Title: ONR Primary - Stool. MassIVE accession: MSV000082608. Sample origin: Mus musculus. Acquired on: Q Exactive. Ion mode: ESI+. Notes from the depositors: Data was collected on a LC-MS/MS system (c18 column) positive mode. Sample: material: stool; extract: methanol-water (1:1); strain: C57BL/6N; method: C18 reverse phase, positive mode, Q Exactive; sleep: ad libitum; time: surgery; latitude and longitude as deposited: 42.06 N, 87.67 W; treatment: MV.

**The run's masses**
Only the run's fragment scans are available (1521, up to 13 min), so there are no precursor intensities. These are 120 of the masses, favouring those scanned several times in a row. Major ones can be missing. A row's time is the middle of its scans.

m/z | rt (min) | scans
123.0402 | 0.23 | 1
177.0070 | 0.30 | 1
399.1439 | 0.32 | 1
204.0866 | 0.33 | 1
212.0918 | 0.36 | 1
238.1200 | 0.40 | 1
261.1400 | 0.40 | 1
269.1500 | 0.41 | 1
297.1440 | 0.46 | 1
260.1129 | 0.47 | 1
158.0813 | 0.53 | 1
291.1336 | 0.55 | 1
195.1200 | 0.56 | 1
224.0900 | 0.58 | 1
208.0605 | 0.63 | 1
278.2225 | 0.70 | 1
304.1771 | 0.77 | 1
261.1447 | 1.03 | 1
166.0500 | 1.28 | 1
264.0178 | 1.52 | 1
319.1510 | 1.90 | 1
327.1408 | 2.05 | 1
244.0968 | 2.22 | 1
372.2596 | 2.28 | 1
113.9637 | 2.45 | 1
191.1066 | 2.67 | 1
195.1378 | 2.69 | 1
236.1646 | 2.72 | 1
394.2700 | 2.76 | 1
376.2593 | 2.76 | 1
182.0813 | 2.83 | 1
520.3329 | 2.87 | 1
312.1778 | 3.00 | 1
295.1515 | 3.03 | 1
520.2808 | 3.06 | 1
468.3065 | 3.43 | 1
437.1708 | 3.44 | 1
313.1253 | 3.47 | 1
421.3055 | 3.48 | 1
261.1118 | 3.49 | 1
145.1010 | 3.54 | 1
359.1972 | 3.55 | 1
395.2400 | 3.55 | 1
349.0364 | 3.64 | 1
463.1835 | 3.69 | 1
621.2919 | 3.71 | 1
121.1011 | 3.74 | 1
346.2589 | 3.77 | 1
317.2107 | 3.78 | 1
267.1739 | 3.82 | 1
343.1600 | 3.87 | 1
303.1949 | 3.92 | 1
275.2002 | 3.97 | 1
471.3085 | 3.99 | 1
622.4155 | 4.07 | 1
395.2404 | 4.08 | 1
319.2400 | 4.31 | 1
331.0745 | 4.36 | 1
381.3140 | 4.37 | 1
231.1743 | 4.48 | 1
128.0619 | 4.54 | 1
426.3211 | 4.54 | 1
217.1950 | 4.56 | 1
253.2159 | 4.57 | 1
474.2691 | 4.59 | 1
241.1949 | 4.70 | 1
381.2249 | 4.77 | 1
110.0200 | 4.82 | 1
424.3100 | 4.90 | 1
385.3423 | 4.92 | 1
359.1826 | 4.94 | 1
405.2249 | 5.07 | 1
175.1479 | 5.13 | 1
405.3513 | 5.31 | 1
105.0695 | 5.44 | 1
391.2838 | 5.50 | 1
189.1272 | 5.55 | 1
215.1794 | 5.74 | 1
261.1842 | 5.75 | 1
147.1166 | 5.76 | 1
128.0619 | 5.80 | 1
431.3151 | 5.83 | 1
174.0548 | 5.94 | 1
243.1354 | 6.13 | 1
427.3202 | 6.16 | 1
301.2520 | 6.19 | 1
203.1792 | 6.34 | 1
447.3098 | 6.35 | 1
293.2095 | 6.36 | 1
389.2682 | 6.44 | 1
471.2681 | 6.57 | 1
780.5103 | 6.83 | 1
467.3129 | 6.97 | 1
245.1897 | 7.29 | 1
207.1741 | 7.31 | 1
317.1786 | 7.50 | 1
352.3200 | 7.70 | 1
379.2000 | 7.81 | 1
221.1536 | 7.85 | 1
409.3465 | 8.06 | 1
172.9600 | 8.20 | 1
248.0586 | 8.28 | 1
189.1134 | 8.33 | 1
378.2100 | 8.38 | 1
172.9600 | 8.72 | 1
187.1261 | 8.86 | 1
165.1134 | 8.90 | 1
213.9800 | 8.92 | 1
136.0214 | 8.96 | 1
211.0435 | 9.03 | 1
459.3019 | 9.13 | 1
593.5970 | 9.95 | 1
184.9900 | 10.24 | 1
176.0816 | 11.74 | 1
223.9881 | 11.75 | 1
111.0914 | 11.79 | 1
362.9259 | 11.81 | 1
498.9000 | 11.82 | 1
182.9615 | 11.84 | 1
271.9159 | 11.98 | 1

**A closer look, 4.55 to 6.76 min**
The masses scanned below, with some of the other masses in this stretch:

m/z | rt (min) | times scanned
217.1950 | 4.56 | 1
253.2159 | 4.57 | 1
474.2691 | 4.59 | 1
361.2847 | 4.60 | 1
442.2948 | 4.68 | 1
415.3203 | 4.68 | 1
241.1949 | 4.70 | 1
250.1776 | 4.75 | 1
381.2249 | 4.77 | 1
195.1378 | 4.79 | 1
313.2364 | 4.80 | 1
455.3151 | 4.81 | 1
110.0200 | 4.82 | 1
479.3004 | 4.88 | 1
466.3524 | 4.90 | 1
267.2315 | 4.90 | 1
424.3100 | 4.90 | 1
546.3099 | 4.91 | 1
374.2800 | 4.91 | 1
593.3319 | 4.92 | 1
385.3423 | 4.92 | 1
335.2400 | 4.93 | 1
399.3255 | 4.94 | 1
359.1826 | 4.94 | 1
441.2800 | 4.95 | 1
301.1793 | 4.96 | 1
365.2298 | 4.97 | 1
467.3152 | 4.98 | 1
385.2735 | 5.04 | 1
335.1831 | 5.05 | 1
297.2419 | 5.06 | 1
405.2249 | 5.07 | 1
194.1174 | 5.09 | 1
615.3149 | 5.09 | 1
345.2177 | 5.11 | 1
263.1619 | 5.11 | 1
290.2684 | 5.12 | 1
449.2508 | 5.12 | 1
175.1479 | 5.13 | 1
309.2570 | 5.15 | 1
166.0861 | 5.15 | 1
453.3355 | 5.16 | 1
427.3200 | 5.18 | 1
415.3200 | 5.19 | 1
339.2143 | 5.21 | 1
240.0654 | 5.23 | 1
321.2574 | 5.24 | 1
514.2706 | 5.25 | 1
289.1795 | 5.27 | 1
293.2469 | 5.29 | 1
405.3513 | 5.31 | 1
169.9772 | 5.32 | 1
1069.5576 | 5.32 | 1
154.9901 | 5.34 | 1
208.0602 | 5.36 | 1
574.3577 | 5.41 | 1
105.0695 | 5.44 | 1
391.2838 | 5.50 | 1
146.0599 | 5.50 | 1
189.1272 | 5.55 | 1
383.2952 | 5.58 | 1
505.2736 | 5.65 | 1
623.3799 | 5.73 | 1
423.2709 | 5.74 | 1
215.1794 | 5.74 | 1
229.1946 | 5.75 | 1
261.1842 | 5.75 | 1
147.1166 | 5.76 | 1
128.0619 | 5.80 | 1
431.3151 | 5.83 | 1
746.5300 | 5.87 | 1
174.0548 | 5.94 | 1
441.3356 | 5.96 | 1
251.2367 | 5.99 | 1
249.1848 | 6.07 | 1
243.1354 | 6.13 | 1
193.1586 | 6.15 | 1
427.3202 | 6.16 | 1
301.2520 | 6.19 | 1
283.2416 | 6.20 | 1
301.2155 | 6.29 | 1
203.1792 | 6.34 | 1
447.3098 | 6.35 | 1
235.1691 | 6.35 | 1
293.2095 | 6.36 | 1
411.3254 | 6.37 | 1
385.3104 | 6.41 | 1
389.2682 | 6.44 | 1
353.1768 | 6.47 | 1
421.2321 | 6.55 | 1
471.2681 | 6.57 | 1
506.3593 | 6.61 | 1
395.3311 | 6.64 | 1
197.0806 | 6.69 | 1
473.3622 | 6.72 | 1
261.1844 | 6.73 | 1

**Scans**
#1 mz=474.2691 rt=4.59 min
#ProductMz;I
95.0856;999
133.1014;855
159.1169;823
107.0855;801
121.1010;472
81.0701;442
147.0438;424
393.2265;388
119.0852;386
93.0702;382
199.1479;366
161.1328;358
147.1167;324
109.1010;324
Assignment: Best ion formula, uncertain: C23H40NO9+.
Peak assignments: 81.0701 C6H9+ | 93.0702 C7H9+ | 95.0856 C7H11+ | 107.0855 C8H11+ | 109.1010 C8H13+ | 119.0852 C9H11+ | 121.1010 C9H13+ | 133.1014 C10H13+ | 147.0438 C9H7O2+ | 147.1167 C11H15+ | 159.1169 C12H15+ | 161.1328 C12H17+ | 199.1479 C15H19+ | 393.2265 C22H33O6+

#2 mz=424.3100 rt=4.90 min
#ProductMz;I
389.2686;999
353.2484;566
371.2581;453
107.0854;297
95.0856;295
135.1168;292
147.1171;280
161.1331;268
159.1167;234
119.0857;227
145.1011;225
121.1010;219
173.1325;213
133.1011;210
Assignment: Fragments with one fitting formula: 173.1325 C13H17+, 161.1331 C12H17+, 159.1167 C12H15+, 147.1171 C11H15+, 145.1011 C11H13+, 135.1168 C10H15+, 133.1011 C10H13+, 121.1010 C9H13+, 119.0857 C9H11+, 107.0854 C8H11+, 95.0856 C7H11+.

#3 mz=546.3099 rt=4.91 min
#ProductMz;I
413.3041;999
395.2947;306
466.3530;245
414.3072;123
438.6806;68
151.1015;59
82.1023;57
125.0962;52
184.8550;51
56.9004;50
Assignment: Ion formula C27H48NO8S+; adduct and structure open. A better scan would help confirm this. Some main peaks are unassigned, so the spectrum may be mixed.

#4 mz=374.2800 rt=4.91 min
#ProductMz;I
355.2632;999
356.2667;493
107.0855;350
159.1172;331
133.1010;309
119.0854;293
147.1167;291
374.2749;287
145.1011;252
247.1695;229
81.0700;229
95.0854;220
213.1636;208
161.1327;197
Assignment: Fragments with one fitting formula: 161.1327 C12H17+, 159.1172 C12H15+, 147.1167 C11H15+, 145.1011 C11H13+, 133.1010 C10H13+, 119.0854 C9H11+, 107.0855 C8H11+, 95.0854 C7H11+, 81.0700 C6H9+.

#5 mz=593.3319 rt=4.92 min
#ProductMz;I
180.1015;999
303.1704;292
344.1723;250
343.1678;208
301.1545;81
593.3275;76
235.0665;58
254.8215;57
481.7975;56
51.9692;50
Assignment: Tentatively Urobilinogen, CCC1=C(C)C(Cc2[nH]c(Cc3[nH]c(CC4NC(=O)C(C)=C4CC)c(C)c3CCC(=O)O)c(CCC(=O)O)c2C)NC1=O (C33H44N4O6, [M+H]+). Class: Tetrapyrroles and derivatives.
Peak assignments: 180.1015 C10H14NO2+ | 235.0665 C6H11N4O6+ | 301.1545 C17H21N2O3+ | 303.1704 C17H23N2O3+ | 344.1723 C19H24N2O4+• | 593.3275 C33H45N4O6+ (precursor)
Chance of each structure for C33H44N4O6 [M+H]+: Urobilinogen, CCC1=C(C)C(Cc2[nH]c(Cc3[nH]c(CC4NC(=O)C(C)=C4CC)c(C)c3CCC(=O)O)c(CCC(=O)O)c2C)NC1=O (67%) | CCC1=C(C)C(Cc2[nH]c(Cc3[nH]c(CC4NC(=O)C(CC)=C4C)c(C)c3CCC(=O)O)c(CCC(=O)O)c2C)NC1=O (6%) | not listed (27%)

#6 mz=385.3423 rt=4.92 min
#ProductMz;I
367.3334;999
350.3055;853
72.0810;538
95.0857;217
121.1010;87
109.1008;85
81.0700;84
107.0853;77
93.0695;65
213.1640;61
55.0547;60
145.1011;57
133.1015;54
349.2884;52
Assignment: Ion C22H45N2O3+, likely [M+H]+ of C22H44N2O3; structure open.
Peak assignments: 55.0547 C4H7+ | 72.0810 C4H10N+ | 81.0700 C6H9+ | 93.0695 C7H9+ | 95.0857 C7H11+ | 107.0853 C8H11+ | 109.1008 C8H13+ | 121.1010 C9H13+ | 133.1015 C10H13+ | 145.1011 C11H13+ | 350.3055 C22H40NO2+

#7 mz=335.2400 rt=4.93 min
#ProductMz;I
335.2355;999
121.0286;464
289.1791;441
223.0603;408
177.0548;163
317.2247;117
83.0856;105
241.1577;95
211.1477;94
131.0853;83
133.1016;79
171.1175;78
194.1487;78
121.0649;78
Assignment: Fragments with one fitting formula: 133.1016 C10H13+, 131.0853 C10H11+, 121.0649 C8H9O+, 83.0856 C6H11+.

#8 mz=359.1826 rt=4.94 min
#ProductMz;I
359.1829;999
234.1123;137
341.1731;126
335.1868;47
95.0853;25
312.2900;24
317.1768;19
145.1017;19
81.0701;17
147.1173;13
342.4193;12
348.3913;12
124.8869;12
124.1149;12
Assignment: Best ion formula, uncertain: C19H28NaO5+. A better scan would help confirm this.

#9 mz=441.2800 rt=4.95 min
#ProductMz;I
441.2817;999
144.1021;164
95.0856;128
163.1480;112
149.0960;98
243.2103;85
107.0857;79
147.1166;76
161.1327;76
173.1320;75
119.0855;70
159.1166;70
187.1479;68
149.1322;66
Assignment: Best ion formula, uncertain: C20H43NO7P+. The selected precursor is its M+1 isotope peak.

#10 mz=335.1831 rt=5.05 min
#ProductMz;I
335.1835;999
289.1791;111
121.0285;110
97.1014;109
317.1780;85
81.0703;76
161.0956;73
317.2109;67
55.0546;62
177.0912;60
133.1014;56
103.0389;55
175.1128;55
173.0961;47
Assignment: Ion C17H28NaO5+, likely [M+Na]+ of C17H28O5; structure open. A better scan would help confirm this.
Peak assignments: 55.0546 C4H7+ | 81.0703 C6H9+ | 97.1014 C7H13+ | 103.0389 C4H7O3+ | 121.0285 C7H5O2+ | 133.1014 C10H13+ | 161.0956 C11H13O+ | 173.0961 C12H13O+ | 177.0912 C11H13O2+ | 335.1835 C17H28NaO5+ (precursor)

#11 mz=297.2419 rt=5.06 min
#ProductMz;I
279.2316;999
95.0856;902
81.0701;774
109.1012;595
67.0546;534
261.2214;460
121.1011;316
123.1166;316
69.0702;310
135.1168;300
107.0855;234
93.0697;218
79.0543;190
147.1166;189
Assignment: Tentatively the lipid FA 18:1;O2 (C18H34O4, [M+H-H2O]+).
Peak assignments: 67.0546 C5H7+ | 69.0702 C5H9+ | 79.0543 C6H7+ | 81.0701 C6H9+ | 93.0697 C7H9+ | 95.0856 C7H11+ | 107.0855 C8H11+ | 109.1012 C8H13+ | 121.1011 C9H13+ | 123.1166 C9H15+ | 135.1168 C10H15+ | 147.1166 C11H15+ | 261.2214 C18H29O+ | 279.2316 C18H31O2+

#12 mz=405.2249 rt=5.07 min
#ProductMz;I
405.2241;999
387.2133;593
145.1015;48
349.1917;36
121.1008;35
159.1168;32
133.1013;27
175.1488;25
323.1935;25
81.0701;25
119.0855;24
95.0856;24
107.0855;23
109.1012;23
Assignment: Ion C21H34NaO6+, likely [M+Na]+ of C21H34O6; structure open. Class: Steroids and steroid derivatives.
Peak assignments: 81.0701 C6H9+ | 119.0855 C9H11+ | 121.1008 C9H13+ | 133.1013 C10H13+ | 145.1015 C11H13+ | 159.1168 C12H15+ | 175.1488 C13H19+ | 387.2133 C21H32NaO5+ | 405.2241 C21H34NaO6+ (precursor)
Chance of each structure for C21H34O6 [M+Na]+: CC12CCC(O)CC1(O)CCC1C2C(O)CC2(C)C1CCC2(O)C(=O)CO (7%) | CC12CCC(O)CC1CCC1C2C(O)CC2(C)C1CCC2(O)C(O)C(=O)O (5%) | not listed (88%)

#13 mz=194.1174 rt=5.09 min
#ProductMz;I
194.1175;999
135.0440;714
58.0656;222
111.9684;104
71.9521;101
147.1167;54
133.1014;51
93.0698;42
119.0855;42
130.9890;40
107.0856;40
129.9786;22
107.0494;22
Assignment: Ion C11H16NO2+, likely [M]+ of C11H16NO2; structure open.
Peak assignments: 58.0656 C3H8N+ | 93.0698 C7H9+ | 107.0856 C8H11+ | 119.0855 C9H11+ | 133.1014 C10H13+ | 135.0440 C8H7O2+ | 194.1175 C11H16NO2+ (precursor)
Chance of each structure for C11H16NO2 [M]+: (4-carboxyphenyl)methyl-trimethylazanium, C[N+](C)(C)Cc1ccc(C(=O)O)cc1 (48%) | (3-carboxyphenyl)methyl-trimethylazanium, C[N+](C)(C)Cc1cccc(C(=O)O)c1 (3%) | not listed (49%)

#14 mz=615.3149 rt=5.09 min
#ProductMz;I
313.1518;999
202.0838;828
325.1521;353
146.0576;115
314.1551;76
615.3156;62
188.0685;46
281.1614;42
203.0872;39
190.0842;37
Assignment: Likely Urobilinogen, CCC1=C(C)C(Cc2[nH]c(Cc3[nH]c(CC4NC(=O)C(C)=C4CC)c(C)c3CCC(=O)O)c(CCC(=O)O)c2C)NC1=O (C33H44N4O6, [M+Na]+). Class: Tetrapyrroles and derivatives.
Peak assignments: 146.0576 C7H9NNaO+ | 188.0685 C9H11NNaO2+ | 202.0838 C10H13NNaO2+ | 325.1521 C17H22N2NaO3+ | 615.3156 C33H44N4NaO6+ (precursor)
Chance of each structure for C33H44N4O6 [M+Na]+: Urobilinogen, CCC1=C(C)C(Cc2[nH]c(Cc3[nH]c(CC4NC(=O)C(C)=C4CC)c(C)c3CCC(=O)O)c(CCC(=O)O)c2C)NC1=O (74%) | CCC1=C(C)C(Cc2[nH]c(Cc3[nH]c(CC4NC(=O)C(CC)=C4C)c(C)c3CCC(=O)O)c(CCC(=O)O)c2C)NC1=O (8%) | not listed (18%)

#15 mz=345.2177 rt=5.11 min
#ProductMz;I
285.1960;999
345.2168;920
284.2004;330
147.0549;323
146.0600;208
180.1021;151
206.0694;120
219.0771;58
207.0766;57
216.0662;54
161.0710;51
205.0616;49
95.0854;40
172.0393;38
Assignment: Ion C20H29N2O3+, likely [M+H]+ of C20H28N2O3; structure open.
Peak assignments: 146.0600 C9H8NO+ | 147.0549 C8H7N2O+ | 161.0710 C9H9N2O+ | 180.1021 C10H14NO2+ | 205.0616 C10H9N2O3+ | 206.0694 C10H10N2O3+• | 207.0766 C10H11N2O3+ | 216.0662 C12H10NO3+ | 219.0771 C11H11N2O3+ | 284.2004 C19H26NO+ | 285.1960 C18H25N2O+ | 345.2168 C20H29N2O3+ (precursor)

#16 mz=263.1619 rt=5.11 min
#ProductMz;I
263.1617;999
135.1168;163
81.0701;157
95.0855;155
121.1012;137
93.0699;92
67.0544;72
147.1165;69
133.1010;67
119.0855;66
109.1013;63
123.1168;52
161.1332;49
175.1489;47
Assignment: Fragments with one fitting formula: 147.1165 C11H15+, 135.1168 C10H15+, 123.1168 C9H15+, 121.1012 C9H13+, 109.1013 C8H13+, 95.0855 C7H11+, 93.0699 C7H9+, 81.0701 C6H9+, 67.0544 C5H7+.

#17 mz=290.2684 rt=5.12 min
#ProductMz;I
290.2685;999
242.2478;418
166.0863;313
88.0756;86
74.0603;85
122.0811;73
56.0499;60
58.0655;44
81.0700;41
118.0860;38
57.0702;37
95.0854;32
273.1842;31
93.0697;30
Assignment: Ion C16H36NO3+, likely [M+H]+ of C16H35NO3; structure open. Class: Organonitrogen compounds.
Peak assignments: 56.0499 C3H6N+ | 57.0702 C4H9+ | 58.0655 C3H8N+ | 74.0603 C3H8NO+ | 81.0700 C6H9+ | 88.0756 C4H10NO+ | 93.0697 C7H9+ | 95.0854 C7H11+ | 118.0860 C5H12NO2+ | 122.0811 C4H12NO3+ | 242.2478 C15H32NO+ | 290.2685 C16H36NO3+ (precursor)
Chance of each structure for C16H35NO3 [M+H]+: N,N-bis(2-hydroxyethyl)dodecan-1-amine oxide, CCCCCCCCCCCC[N+]([O-])(CCO)CCO (49%) | not listed (51%)

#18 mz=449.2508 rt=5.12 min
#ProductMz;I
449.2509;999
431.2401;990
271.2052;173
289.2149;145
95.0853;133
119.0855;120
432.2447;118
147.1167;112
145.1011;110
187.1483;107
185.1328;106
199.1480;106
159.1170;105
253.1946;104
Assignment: Losses from the precursor: H2O to 431.2401. Fragments with one fitting formula: 159.1170 C12H15+, 147.1167 C11H15+, 145.1011 C11H13+, 119.0855 C9H11+, 95.0853 C7H11+.

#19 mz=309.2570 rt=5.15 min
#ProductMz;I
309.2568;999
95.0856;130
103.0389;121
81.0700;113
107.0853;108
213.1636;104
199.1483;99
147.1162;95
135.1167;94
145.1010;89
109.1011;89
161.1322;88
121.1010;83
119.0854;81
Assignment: Best ion formula, uncertain: C23H33+. A better scan would help confirm this.
Peak assignments: 81.0700 C6H9+ | 95.0856 C7H11+ | 107.0853 C8H11+ | 109.1011 C8H13+ | 119.0854 C9H11+ | 121.1010 C9H13+ | 135.1167 C10H15+ | 145.1010 C11H13+ | 147.1162 C11H15+ | 161.1322 C12H17+ | 199.1483 C15H19+ | 213.1636 C16H21+ | 309.2568 C23H33+ (precursor)

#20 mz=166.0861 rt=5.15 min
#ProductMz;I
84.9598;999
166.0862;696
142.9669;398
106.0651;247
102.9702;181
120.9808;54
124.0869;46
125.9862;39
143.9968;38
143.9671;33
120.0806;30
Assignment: Ion formula C9H12NO2+; adduct and structure open. Some main peaks are unassigned, so the spectrum may be mixed.

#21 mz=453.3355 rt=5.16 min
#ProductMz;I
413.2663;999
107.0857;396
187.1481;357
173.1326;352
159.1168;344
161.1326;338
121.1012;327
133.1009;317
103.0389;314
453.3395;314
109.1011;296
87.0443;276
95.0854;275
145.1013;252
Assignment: Ion formula C30H45O3+; adduct and structure open.
Peak assignments: 87.0443 C4H7O2+ | 95.0854 C7H11+ | 103.0389 C4H7O3+ | 107.0857 C8H11+ | 109.1011 C8H13+ | 121.1012 C9H13+ | 133.1009 C10H13+ | 145.1013 C11H13+ | 159.1168 C12H15+ | 161.1326 C12H17+ | 173.1326 C13H17+ | 187.1481 C14H19+ | 453.3395 C30H45O3+ (precursor)

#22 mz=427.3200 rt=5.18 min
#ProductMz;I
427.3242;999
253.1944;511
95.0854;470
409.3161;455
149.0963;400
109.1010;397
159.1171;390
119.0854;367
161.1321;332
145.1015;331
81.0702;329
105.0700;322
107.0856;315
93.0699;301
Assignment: Fragments with one fitting formula: 161.1321 C12H17+, 159.1171 C12H15+, 149.0963 C10H13O+, 145.1015 C11H13+, 119.0854 C9H11+, 109.1010 C8H13+, 107.0856 C8H11+, 105.0700 C8H9+, 95.0854 C7H11+, 93.0699 C7H9+, 81.0702 C6H9+.

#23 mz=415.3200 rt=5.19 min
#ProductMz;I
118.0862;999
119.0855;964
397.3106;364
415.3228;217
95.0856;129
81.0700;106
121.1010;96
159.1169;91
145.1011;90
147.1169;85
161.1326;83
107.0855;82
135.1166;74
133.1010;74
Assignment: Ion formula C27H43O3+; adduct and structure open.
Peak assignments: 81.0700 C6H9+ | 95.0856 C7H11+ | 107.0855 C8H11+ | 119.0855 C9H11+ | 121.1010 C9H13+ | 133.1010 C10H13+ | 135.1166 C10H15+ | 145.1011 C11H13+ | 147.1169 C11H15+ | 159.1169 C12H15+ | 161.1326 C12H17+ | 397.3106 C27H41O2+ | 415.3228 C27H43O3+ (precursor)

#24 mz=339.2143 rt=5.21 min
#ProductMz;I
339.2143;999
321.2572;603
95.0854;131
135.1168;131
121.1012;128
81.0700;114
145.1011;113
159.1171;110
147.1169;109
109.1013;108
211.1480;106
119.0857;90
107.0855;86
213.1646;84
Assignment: Fragments with one fitting formula: 159.1171 C12H15+, 147.1169 C11H15+, 145.1011 C11H13+, 135.1168 C10H15+, 121.1012 C9H13+, 119.0857 C9H11+, 109.1013 C8H13+, 107.0855 C8H11+, 95.0854 C7H11+, 81.0700 C6H9+.

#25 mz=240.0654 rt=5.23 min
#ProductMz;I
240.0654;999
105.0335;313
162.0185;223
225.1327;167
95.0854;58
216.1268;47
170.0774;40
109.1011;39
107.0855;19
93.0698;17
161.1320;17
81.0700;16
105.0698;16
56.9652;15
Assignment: Ion C14H10NO3+, likely [M+H]+ of C14H9NO3; structure open. A better scan would help confirm this.
Peak assignments: 105.0335 C7H5O+ | 240.0654 C14H10NO3+ (precursor)
Chance of each structure: 6-Benzoyl-2(3H)-benzoxazolone, O=C(c1ccccc1)c1ccc2nc(O)oc2c1 as [M+H]+ (12%) | Benzoylpas, O=C(Nc1ccc(C(=O)O)c(O)c1)c1ccccc1 as [M+H-H2O]+ (8%) | not listed (80%)

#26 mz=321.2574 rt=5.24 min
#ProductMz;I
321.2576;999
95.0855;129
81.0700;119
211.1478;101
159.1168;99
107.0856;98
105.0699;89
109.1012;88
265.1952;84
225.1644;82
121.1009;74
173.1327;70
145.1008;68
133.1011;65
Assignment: Best ion formula, uncertain: C24H33+. A better scan would help confirm this.
Peak assignments: 81.0700 C6H9+ | 95.0855 C7H11+ | 105.0699 C8H9+ | 107.0856 C8H11+ | 109.1012 C8H13+ | 121.1009 C9H13+ | 133.1011 C10H13+ | 145.1008 C11H13+ | 159.1168 C12H15+ | 173.1327 C13H17+ | 211.1478 C16H19+ | 225.1644 C17H21+ | 265.1952 C20H25+ | 321.2576 C24H33+ (precursor)
Chance of each structure for C24H36O2 [M+H-2H2O]+: CC12CCC(O)CC1=CC(O)C1C2CCC2(C)C(C3=CCCC3)CCC12 (26%) | CC#CC(C)(O)C1CCC2C3CC=C4CC(O)CCC4(C)C3CCC21C (5%) | CC12CCC(C3=CCCC3)CC1=CC(O)C1C2CCC2(C)C(O)CCC12 (5%) | C=CCC1(O)CC2C3CC=C4CC(O)CCC4(C)C3CCC2(C)C1=CC (3%) | not listed (61%)

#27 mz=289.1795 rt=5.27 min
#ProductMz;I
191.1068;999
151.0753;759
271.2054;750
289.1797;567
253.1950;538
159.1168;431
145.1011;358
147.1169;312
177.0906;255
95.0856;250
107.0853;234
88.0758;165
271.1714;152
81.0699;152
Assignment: Ion C18H25O3+, likely [M+H]+ of C18H24O3; structure open.
Peak assignments: 81.0699 C6H9+ | 95.0856 C7H11+ | 107.0853 C8H11+ | 145.1011 C11H13+ | 147.1169 C11H15+ | 151.0753 C9H11O2+ | 159.1168 C12H15+ | 177.0906 C11H13O2+ | 191.1068 C12H15O2+ | 289.1797 C18H25O3+ (precursor)

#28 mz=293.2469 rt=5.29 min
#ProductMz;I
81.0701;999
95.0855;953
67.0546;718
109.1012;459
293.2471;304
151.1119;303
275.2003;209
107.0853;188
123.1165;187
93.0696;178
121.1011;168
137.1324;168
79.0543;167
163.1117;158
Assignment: Tentatively the lipid FA 18:3 methyl ester (C19H32O2, [M+H]+).
Peak assignments: 67.0546 C5H7+ | 79.0543 C6H7+ | 81.0701 C6H9+ | 93.0696 C7H9+ | 95.0855 C7H11+ | 107.0853 C8H11+ | 109.1012 C8H13+ | 121.1011 C9H13+ | 123.1165 C9H15+ | 137.1324 C10H17+ | 151.1119 C10H15O+ | 163.1117 C11H15O+ | 293.2471 C19H33O2+ (precursor)

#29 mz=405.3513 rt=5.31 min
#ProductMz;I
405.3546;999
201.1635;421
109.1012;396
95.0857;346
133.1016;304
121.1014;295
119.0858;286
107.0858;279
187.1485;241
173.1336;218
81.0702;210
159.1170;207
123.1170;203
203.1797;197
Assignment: Candidate ion formulas, none certain: C30H45+, score 0.74. If C30H45+: peaks explained: 203.1797 C15H23+, 201.1635 C15H21+, 187.1485 C14H19+, 159.1170 C12H15+, 133.1016 C10H13+, 123.1170 C9H15+, 121.1014 C9H13+, 119.0858 C9H11+, 109.1012 C8H13+, 107.0858 C8H11+, 95.0857 C7H11+, 81.0702 C6H9+.

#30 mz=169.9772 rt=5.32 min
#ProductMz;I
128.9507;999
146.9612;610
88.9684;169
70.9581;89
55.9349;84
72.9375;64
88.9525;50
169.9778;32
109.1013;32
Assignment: Reads as inorganic or metal-containing ion.

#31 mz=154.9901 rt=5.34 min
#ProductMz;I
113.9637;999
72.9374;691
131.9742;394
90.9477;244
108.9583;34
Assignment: Reads as inorganic or metal-containing ion.

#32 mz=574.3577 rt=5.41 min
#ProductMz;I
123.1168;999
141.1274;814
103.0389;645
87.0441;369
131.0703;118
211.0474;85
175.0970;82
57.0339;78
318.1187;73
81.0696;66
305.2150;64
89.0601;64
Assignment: Candidate ion formulas, none certain: C29H52NO10+, score 0.86. If C29H52NO10+: assigned product ions: 318.1187 C13H20NO8+, 175.0970 C8H15O4+, 141.1274 C9H17O+, 131.0703 C6H11O3+, 123.1168 C9H15+, 103.0389 C4H7O3+, 89.0601 C4H9O2+, 87.0441 C4H7O2+, 81.0696 C6H9+, 57.0339 C3H5O+.

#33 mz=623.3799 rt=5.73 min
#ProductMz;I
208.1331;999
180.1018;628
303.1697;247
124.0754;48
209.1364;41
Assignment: Candidate ion formulas, none certain: C35H51N4O6+, score 0.10.

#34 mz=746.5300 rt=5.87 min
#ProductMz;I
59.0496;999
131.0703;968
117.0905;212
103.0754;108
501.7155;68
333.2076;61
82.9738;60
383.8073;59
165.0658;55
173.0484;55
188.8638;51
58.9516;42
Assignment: Candidate ion formulas, none certain: C38H78NNaO9P+, score 0.73. The first would be C38H78NO9P as [M+Na]+. If C38H78NNaO9P+: fragment formulas: 131.0703 C6H11O3+, 117.0905 C6H13O2+, 103.0754 C5H11O2+, 82.9738 CNaO3+, 59.0496 C3H7O+.

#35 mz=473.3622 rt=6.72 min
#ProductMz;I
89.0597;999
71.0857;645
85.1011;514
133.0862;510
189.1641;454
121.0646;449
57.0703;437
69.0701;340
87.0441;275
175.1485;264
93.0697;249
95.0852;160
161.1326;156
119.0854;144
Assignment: Ion C30H49O4+, likely [M+H]+ of C30H48O4; structure open. Class: Prenol lipids.
Peak assignments: 57.0703 C4H9+ | 69.0701 C5H9+ | 71.0857 C5H11+ | 85.1011 C6H13+ | 87.0441 C4H7O2+ | 93.0697 C7H9+ | 95.0852 C7H11+ | 119.0854 C9H11+ | 121.0646 C8H9O+ | 161.1326 C12H17+ | 175.1485 C13H19+ | 189.1641 C14H21+

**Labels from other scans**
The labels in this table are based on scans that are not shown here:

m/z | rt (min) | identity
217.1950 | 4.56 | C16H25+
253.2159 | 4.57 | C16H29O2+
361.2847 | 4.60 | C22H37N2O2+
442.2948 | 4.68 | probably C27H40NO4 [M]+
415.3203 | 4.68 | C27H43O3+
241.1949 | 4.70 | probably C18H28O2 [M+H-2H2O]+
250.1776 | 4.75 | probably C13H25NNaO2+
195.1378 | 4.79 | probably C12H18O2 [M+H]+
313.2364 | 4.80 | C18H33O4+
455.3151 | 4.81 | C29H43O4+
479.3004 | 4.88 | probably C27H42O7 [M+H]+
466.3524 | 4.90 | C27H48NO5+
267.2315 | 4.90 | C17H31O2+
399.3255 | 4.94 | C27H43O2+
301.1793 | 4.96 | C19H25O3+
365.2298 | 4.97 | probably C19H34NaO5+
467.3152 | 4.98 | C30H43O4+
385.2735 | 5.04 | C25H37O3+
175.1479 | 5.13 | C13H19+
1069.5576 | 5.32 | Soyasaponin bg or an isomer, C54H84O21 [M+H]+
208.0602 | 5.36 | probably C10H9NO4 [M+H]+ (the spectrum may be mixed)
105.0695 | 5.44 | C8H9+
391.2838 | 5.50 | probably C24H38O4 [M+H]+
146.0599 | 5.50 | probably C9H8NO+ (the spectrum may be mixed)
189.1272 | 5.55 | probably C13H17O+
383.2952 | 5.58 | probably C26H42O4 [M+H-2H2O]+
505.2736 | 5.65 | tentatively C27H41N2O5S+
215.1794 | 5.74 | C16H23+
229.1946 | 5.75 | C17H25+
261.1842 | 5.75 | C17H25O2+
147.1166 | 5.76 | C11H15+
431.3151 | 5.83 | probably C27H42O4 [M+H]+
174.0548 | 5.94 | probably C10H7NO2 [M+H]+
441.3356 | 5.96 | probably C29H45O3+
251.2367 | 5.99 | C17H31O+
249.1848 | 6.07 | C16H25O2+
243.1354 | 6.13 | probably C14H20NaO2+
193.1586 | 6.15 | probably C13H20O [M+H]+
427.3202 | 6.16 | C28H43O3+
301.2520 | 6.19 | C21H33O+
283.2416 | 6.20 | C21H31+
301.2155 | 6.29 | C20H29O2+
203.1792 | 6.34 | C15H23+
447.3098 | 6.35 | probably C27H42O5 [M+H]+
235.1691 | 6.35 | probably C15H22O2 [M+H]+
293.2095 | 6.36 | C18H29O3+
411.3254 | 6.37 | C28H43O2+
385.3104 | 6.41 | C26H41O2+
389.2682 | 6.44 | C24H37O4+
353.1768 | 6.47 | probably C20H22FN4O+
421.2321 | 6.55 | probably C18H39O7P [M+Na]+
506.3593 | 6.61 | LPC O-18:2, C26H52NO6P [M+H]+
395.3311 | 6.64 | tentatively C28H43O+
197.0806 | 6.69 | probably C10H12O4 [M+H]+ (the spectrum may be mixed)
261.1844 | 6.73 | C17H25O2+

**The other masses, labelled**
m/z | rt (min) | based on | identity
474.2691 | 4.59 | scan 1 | tentatively C23H40NO9+
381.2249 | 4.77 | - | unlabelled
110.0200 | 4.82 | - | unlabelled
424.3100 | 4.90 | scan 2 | unlabelled
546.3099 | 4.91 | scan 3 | probably C27H48NO8S+ (the spectrum may be mixed)
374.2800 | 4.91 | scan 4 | unlabelled
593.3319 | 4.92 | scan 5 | tentatively Urobilinogen, C33H44N4O6 [M+H]+
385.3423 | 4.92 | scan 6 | probably C22H44N2O3 [M+H]+
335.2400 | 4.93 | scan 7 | unlabelled
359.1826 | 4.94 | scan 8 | tentatively C19H28NaO5+
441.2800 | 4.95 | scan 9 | perhaps an isotope peak of C20H43NO7P+
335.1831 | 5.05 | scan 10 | probably C17H28O5 [M+Na]+
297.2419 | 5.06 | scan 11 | tentatively FA 18:1;O2, C18H34O4 [M+H-H2O]+
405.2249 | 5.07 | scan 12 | probably C21H34O6 [M+Na]+
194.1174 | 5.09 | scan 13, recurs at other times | probably C11H16NO2 [M]+ (perhaps background, or a peak's tail)
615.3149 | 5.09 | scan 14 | likely Urobilinogen, C33H44N4O6 [M+Na]+
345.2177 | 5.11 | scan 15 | probably C20H28N2O3 [M+H]+
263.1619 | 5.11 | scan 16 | unlabelled
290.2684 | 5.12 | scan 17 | probably C16H35NO3 [M+H]+
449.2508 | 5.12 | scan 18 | unlabelled
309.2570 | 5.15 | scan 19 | tentatively C23H33+
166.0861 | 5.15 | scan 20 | probably C9H12NO2+ (the spectrum may be mixed)
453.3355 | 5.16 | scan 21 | C30H45O3+
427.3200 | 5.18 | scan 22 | unlabelled
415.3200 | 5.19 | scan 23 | C27H43O3+
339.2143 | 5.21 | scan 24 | unlabelled
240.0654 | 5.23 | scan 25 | probably C14H9NO3 [M+H]+
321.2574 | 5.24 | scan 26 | tentatively C24H33+
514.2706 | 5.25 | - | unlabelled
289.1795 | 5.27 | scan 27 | probably C18H24O3 [M+H]+
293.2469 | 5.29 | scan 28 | tentatively FA 18:3 methyl ester, C19H32O2 [M+H]+
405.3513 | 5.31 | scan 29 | unlabelled
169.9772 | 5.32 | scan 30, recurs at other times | probably an inorganic or metal-containing ion (perhaps background, or a peak's tail)
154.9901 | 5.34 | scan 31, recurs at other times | probably an inorganic or metal-containing ion (perhaps background, or a peak's tail)
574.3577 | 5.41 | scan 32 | unlabelled
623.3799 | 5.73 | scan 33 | unlabelled
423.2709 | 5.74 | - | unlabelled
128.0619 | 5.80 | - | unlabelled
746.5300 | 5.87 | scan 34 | unlabelled
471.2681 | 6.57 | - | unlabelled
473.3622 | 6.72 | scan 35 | probably C30H48O4 [M+H]+